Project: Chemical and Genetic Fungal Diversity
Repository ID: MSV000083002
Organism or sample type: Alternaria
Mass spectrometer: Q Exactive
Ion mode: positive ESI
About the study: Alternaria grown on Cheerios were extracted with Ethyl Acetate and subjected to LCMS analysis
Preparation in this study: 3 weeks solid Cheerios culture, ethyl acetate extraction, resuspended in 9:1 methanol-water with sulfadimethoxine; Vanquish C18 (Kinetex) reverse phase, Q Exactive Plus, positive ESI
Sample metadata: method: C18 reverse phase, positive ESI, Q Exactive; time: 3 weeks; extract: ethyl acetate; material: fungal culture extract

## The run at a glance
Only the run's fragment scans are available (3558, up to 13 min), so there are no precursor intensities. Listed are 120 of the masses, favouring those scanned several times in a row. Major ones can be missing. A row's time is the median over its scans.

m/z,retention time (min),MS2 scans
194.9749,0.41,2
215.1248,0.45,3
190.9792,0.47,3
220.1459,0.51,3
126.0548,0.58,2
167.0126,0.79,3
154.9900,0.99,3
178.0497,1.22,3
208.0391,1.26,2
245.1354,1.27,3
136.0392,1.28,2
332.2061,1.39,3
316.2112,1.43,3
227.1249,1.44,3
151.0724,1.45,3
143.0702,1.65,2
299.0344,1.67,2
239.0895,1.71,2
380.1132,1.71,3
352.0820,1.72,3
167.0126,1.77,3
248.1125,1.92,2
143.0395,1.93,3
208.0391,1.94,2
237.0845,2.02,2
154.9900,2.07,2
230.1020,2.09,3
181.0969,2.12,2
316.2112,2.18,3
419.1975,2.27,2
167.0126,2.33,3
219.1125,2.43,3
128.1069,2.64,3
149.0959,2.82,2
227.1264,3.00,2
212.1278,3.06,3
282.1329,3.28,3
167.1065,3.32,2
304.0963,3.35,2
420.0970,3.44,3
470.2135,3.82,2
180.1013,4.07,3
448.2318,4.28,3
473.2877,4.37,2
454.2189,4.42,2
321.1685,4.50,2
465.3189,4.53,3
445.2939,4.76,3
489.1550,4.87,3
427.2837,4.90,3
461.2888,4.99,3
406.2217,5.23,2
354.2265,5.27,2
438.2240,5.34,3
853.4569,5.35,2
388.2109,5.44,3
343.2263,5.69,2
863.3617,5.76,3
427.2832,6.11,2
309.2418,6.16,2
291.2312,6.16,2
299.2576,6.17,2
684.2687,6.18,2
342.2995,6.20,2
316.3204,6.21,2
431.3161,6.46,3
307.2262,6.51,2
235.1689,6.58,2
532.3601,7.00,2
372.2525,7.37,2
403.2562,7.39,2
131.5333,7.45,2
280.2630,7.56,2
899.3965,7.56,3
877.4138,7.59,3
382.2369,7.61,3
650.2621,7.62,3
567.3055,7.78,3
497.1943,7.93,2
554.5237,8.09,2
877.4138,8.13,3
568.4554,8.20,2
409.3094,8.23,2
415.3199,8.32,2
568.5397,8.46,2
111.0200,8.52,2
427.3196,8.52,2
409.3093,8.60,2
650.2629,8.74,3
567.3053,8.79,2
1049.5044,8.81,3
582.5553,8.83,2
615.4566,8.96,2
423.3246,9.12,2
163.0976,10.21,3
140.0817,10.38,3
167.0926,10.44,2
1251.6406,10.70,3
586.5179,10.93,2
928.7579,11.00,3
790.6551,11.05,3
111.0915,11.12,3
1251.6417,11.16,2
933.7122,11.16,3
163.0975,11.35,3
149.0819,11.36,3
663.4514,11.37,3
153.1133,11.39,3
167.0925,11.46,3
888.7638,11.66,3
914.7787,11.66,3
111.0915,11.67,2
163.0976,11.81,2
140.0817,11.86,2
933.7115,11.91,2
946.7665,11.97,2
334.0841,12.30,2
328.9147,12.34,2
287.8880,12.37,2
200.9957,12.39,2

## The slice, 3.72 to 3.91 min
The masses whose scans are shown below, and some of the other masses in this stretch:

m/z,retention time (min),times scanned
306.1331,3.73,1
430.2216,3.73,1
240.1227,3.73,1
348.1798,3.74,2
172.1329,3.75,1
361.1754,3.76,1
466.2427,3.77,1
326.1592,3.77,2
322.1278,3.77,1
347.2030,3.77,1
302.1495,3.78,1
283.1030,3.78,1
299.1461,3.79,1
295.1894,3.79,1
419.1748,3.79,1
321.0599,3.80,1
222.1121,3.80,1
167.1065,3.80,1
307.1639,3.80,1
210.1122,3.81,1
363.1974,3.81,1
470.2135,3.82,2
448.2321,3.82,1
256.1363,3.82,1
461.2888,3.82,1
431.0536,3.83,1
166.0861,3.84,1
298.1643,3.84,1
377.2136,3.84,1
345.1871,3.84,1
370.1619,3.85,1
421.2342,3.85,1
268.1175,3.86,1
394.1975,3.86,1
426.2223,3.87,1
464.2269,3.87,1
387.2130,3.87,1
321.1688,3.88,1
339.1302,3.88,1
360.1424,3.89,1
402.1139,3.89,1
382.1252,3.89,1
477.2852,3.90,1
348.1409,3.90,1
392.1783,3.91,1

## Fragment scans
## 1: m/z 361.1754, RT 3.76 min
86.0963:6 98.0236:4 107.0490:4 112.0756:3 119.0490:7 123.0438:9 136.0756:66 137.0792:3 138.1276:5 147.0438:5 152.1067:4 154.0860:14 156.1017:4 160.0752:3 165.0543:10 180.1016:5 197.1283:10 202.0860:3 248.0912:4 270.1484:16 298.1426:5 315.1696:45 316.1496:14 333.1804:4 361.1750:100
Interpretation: Assigned product ions: 315.1696 C18H23N2O3+, 270.1484 C17H20NO2+, 136.0756 C8H10NO+. Ion formula probably C19H25N2O5+.

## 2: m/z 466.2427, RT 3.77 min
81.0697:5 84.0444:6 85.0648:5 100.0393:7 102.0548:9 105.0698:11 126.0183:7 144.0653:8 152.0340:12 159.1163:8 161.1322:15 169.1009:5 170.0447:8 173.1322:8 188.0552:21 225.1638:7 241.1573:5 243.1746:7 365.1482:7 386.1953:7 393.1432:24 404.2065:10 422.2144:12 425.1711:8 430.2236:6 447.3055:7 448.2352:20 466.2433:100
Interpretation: Likely formula C24H35NO8 ([M+H]+, ion C24H36NO8+).

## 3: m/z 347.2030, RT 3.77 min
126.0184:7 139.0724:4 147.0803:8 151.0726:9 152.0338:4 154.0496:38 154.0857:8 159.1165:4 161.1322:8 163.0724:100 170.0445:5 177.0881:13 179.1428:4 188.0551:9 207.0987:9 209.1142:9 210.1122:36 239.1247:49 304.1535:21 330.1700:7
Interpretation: Fragments: 188.0551 C7H10NO5+, 177.0881 C7H9N6+, 163.0724 C6H7N6+, 154.0857 C8H12NO2+, 154.0496 C7H8NO3+, 126.0184 C5H4NO3+. Tentatively COCNc1nc(N(COC)COC)nc(N(COC)COC)n1 or a related isomer (C13H26N6O5, [M+H]+).
Structure candidates for C13H26N6O5 [M+H]+, most likely first:
  COCNc1nc(N(COC)COC)nc(N(COC)COC)n1: 43%
  not listed: 57%

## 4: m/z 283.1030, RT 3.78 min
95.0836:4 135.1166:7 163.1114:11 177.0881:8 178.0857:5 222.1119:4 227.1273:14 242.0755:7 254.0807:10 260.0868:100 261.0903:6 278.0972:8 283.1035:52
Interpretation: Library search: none. No confident formula. Low-mass fragments fit 163.1114 C11H15O+.

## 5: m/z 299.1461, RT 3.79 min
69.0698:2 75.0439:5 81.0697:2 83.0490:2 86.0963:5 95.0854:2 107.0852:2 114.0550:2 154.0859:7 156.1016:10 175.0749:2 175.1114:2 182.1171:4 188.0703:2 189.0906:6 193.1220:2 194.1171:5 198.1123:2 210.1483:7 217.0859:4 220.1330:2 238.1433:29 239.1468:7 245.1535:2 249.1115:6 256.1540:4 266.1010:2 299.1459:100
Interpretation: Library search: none. No confident formula. Low-mass fragments fit 156.1016 C8H14NO2+, 154.0859 C8H12NO2+, 95.0854 C7H11+, 86.0963 C5H12N+, 75.0439 C3H7O2+. Commonly read as 86.0963 (leucine or isoleucine immonium), though other structures fit.

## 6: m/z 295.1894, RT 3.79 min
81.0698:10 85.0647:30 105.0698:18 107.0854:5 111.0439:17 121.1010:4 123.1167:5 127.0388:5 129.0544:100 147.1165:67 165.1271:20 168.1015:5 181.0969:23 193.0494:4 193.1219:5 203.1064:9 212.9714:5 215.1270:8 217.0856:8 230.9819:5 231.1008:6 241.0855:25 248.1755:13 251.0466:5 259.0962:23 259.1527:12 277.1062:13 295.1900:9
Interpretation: Likely formula C17H26O4 ([M+H]+, ion C17H27O4+).

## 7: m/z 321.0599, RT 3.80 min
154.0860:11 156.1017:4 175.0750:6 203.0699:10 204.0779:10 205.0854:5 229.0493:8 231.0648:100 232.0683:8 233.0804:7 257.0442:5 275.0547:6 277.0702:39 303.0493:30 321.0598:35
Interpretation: Tentatively alternarian acid, COc1cc(O)c(C(=O)O)c(-c2c(C)cc(C(=O)O)oc2=O)c1 or a related isomer (C15H12O8, [M+H]+).
Structure candidates for C15H12O8 [M+H]+, most likely first:
  alternarian acid, COc1cc(O)c(C(=O)O)c(-c2c(C)cc(C(=O)O)oc2=O)c1: 9%
  Alternatain B, COc1cc(O)c(C(=O)O)c(-c2cc(=O)oc(C(=O)O)c2C)c1: 5%
  not listed: 86%

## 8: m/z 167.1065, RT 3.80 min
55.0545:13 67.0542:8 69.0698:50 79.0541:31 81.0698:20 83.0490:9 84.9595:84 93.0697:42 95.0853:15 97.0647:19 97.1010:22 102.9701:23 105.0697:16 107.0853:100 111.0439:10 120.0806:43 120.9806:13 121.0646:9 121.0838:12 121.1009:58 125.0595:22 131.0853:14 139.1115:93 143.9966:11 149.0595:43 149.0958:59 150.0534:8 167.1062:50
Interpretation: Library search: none. No confident formula. Losses from the precursor: H2O to 149.0958, CO to 139.1115, CH2O2 to 121.1009, C2H4O2 to 107.0853. Low-mass fragments fit 149.0958 C10H13O+, 139.1115 C9H15O+, 121.1009 C9H13+, 107.0853 C8H11+, 69.0698 C5H9+.

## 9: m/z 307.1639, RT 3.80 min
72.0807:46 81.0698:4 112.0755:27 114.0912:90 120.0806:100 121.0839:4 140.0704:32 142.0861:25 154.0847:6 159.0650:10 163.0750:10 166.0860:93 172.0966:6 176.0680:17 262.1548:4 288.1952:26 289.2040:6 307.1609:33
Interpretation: Assigned product ions: 166.0860 C9H12NO2+, 140.0704 C7H10NO2+, 120.0806 C8H10N+, 114.0912 C6H12NO+, 112.0755 C6H10NO+, 72.0807 C4H10N+. Tentatively Acetyl-valyl-phenylalanine, CC(=O)NC(C(=O)NC(Cc1ccccc1)C(=O)O)C(C)C or a related isomer (C16H22N2O4, [M+H]+).

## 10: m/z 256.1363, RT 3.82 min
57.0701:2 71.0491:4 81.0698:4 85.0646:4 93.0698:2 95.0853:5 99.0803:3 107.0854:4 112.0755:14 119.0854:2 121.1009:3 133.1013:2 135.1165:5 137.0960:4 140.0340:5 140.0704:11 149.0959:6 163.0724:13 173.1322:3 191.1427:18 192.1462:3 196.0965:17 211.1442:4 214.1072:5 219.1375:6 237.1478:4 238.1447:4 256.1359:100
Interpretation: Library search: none. No confident formula. Low-mass fragments fit 149.0959 C10H13O+, 140.0704 C7H10NO2+, 135.1165 C10H15+, 112.0755 C6H10NO+, 95.0853 C7H11+.

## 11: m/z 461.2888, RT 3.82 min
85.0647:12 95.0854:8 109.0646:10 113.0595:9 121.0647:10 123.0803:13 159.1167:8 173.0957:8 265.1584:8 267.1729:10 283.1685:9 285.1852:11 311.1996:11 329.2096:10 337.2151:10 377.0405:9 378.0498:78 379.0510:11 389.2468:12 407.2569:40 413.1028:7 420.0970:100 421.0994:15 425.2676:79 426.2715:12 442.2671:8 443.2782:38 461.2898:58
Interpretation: Assigned product ions: 443.2782 C27H39O5+, 425.2676 C27H37O4+, 407.2569 C27H35O3+, 389.2468 C27H33O2+, 123.0803 C8H11O+, 85.0647 C5H9O+. Likely formula C27H40O6 ([M+H]+, ion C27H41O6+).

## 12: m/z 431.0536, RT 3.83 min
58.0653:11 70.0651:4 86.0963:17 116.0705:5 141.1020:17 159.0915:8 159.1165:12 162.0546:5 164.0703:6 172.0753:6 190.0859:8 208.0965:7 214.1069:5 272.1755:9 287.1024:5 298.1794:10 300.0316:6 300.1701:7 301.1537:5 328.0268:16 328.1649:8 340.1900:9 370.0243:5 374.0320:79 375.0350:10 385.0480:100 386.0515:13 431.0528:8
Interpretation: Likely formula C19H14N2O8S ([M+H]+, ion C19H15N2O8S+).

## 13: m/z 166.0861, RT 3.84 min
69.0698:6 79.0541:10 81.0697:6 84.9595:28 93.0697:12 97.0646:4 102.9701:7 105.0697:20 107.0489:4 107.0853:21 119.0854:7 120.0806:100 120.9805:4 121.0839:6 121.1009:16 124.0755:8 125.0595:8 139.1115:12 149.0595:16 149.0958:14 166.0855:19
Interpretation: Assigned ions: 149.0595 C9H9O2+, 120.0806 C8H10N+, 107.0853 C8H11+, 105.0697 C8H9+. Likely formula C9H11NO2 ([M+H]+, ion C9H12NO2+).
Structure candidates for C9H11NO2 [M+H]+, most likely first:
  Phenylalanine, NC(Cc1ccccc1)C(=O)O: 11%
  not listed: 89%

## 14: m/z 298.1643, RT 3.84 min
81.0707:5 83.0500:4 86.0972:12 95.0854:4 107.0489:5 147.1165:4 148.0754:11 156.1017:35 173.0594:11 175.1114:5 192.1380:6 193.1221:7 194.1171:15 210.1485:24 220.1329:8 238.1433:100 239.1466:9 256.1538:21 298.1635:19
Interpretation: Likely formula C15H23NO5 ([M+H]+, ion C15H24NO5+).

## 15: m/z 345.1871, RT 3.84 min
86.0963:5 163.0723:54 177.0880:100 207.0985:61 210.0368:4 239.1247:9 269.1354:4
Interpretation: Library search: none. No confident formula. Low-mass fragments fit 86.0963 C5H12N+.

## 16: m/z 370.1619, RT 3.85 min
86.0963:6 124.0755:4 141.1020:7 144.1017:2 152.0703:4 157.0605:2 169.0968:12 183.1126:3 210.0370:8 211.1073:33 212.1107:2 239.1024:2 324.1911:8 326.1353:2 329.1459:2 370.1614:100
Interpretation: Ion formula probably C19H25NNaO5+. This scan alone may not settle the call.

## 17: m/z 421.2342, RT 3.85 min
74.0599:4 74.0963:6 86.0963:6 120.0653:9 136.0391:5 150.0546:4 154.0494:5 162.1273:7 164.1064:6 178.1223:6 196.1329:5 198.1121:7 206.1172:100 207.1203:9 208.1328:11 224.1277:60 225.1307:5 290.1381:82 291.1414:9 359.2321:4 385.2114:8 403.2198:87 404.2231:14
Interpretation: Ion formula probably C25H34NaO4+. Another ion of the same compound would help confirm this. Some main peaks are unassigned, so the spectrum may be mixed.

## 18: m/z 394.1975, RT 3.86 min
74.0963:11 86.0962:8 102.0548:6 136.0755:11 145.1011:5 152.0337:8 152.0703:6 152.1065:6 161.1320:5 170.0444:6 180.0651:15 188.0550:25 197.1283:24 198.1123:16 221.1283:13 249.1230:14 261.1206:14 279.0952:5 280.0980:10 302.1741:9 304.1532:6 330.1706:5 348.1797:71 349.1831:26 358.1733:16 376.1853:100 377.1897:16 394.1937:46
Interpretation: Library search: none. Formula candidates: C19H28N3O6+, score 0.17. Low-mass fragments fit 152.0703 C8H10NO2+, 136.0755 C8H10NO+, 102.0548 C4H8NO2+, 86.0962 C5H12N+, 74.0963 C4H12N+.

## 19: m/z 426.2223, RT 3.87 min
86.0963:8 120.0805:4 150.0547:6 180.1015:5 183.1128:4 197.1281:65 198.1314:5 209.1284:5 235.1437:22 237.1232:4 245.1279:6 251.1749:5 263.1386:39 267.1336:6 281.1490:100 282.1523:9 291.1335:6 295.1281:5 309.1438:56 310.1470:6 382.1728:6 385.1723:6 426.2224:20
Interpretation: Ion formula probably C20H32N3O7+.

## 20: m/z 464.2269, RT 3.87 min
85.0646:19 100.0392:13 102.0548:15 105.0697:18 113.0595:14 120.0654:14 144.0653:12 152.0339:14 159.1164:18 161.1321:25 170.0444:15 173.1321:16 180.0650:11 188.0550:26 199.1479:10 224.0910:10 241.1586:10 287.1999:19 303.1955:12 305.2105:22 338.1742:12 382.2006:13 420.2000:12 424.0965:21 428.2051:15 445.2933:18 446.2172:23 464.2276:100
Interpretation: Assigned product ions: 188.0550 C7H10NO5+, 161.1321 C12H17+. Likely formula C24H33NO8 ([M+H]+, ion C24H34NO8+).
Structure candidates for C24H33NO8 [M+H]+, most likely first:
  CC1CCC2C(C=CC(C)C2C(=O)c2c(O)c(C3(O)CCC(O)C(O)C3O)cn(O)c2=O)C1: 12%
  not listed: 88%

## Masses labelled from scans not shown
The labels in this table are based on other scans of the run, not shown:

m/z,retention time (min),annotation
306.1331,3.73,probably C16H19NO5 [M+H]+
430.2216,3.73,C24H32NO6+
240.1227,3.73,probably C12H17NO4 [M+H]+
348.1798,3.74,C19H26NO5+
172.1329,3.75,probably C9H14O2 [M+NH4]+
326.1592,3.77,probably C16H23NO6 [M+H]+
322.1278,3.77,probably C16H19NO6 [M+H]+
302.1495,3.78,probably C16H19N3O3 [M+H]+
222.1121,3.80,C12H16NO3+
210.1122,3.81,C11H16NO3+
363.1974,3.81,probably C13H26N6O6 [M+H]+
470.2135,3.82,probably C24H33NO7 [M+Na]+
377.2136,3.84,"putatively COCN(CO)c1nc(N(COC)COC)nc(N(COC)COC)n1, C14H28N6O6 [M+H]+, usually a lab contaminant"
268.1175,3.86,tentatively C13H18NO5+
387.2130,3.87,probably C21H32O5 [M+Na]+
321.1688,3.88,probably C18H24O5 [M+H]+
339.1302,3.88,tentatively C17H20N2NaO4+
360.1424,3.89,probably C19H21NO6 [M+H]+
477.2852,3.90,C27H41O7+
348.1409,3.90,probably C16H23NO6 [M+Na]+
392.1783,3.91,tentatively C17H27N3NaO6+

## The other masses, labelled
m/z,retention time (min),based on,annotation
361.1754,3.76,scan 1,tentatively C19H25N2O5+
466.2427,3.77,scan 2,probably C24H35NO8 [M+H]+
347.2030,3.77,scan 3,"tentatively COCNc1nc(N(COC)COC)nc(N(COC)COC)n1 or an isomer, C13H26N6O5 [M+H]+, usually a lab contaminant"
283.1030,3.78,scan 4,unassigned
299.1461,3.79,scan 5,unassigned
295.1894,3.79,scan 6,probably C17H26O4 [M+H]+
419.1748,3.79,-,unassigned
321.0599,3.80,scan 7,"tentatively alternarian acid or an isomer, C15H12O8 [M+H]+"
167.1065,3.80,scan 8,unassigned
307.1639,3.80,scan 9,"tentatively Acetyl-valyl-phenylalanine or an isomer, C16H22N2O4 [M+H]+"
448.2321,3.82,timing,probably [M+H]+ of the molecule that gives 470.2135 (C24H33NO7)
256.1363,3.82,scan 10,unassigned
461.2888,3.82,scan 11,probably C27H40O6 [M+H]+
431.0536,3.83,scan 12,probably C19H14N2O8S [M+H]+
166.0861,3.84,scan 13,probably C9H11NO2 [M+H]+
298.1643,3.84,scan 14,probably C15H23NO5 [M+H]+
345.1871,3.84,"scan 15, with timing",probably [M+H-H2O]+ of the molecule that gives 363.1974 (C13H26N6O6)
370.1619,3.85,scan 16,tentatively C19H25NNaO5+
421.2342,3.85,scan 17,tentatively C25H34NaO4+ (the spectrum may be mixed)
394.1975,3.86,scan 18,unassigned
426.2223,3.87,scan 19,tentatively C20H32N3O7+
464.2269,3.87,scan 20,probably C24H33NO8 [M+H]+
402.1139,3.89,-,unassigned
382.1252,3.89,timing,probably [M+Na]+ of the molecule that gives 360.1424 (C19H21NO6)

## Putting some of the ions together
- At 3.81 min, 2 masses probably come from one molecule, C13H26N6O6: 363.1974 [M+H]+ and 345.1871 [M+H-H2O]+.
- At 3.82 min, 2 masses probably come from one molecule, C24H33NO7: 470.2135 [M+Na]+ and 448.2321 [M+H]+.
- At 3.89 min, 2 masses probably come from one molecule, C19H21NO6: 360.1424 [M+H]+ and 382.1252 [M+Na]+.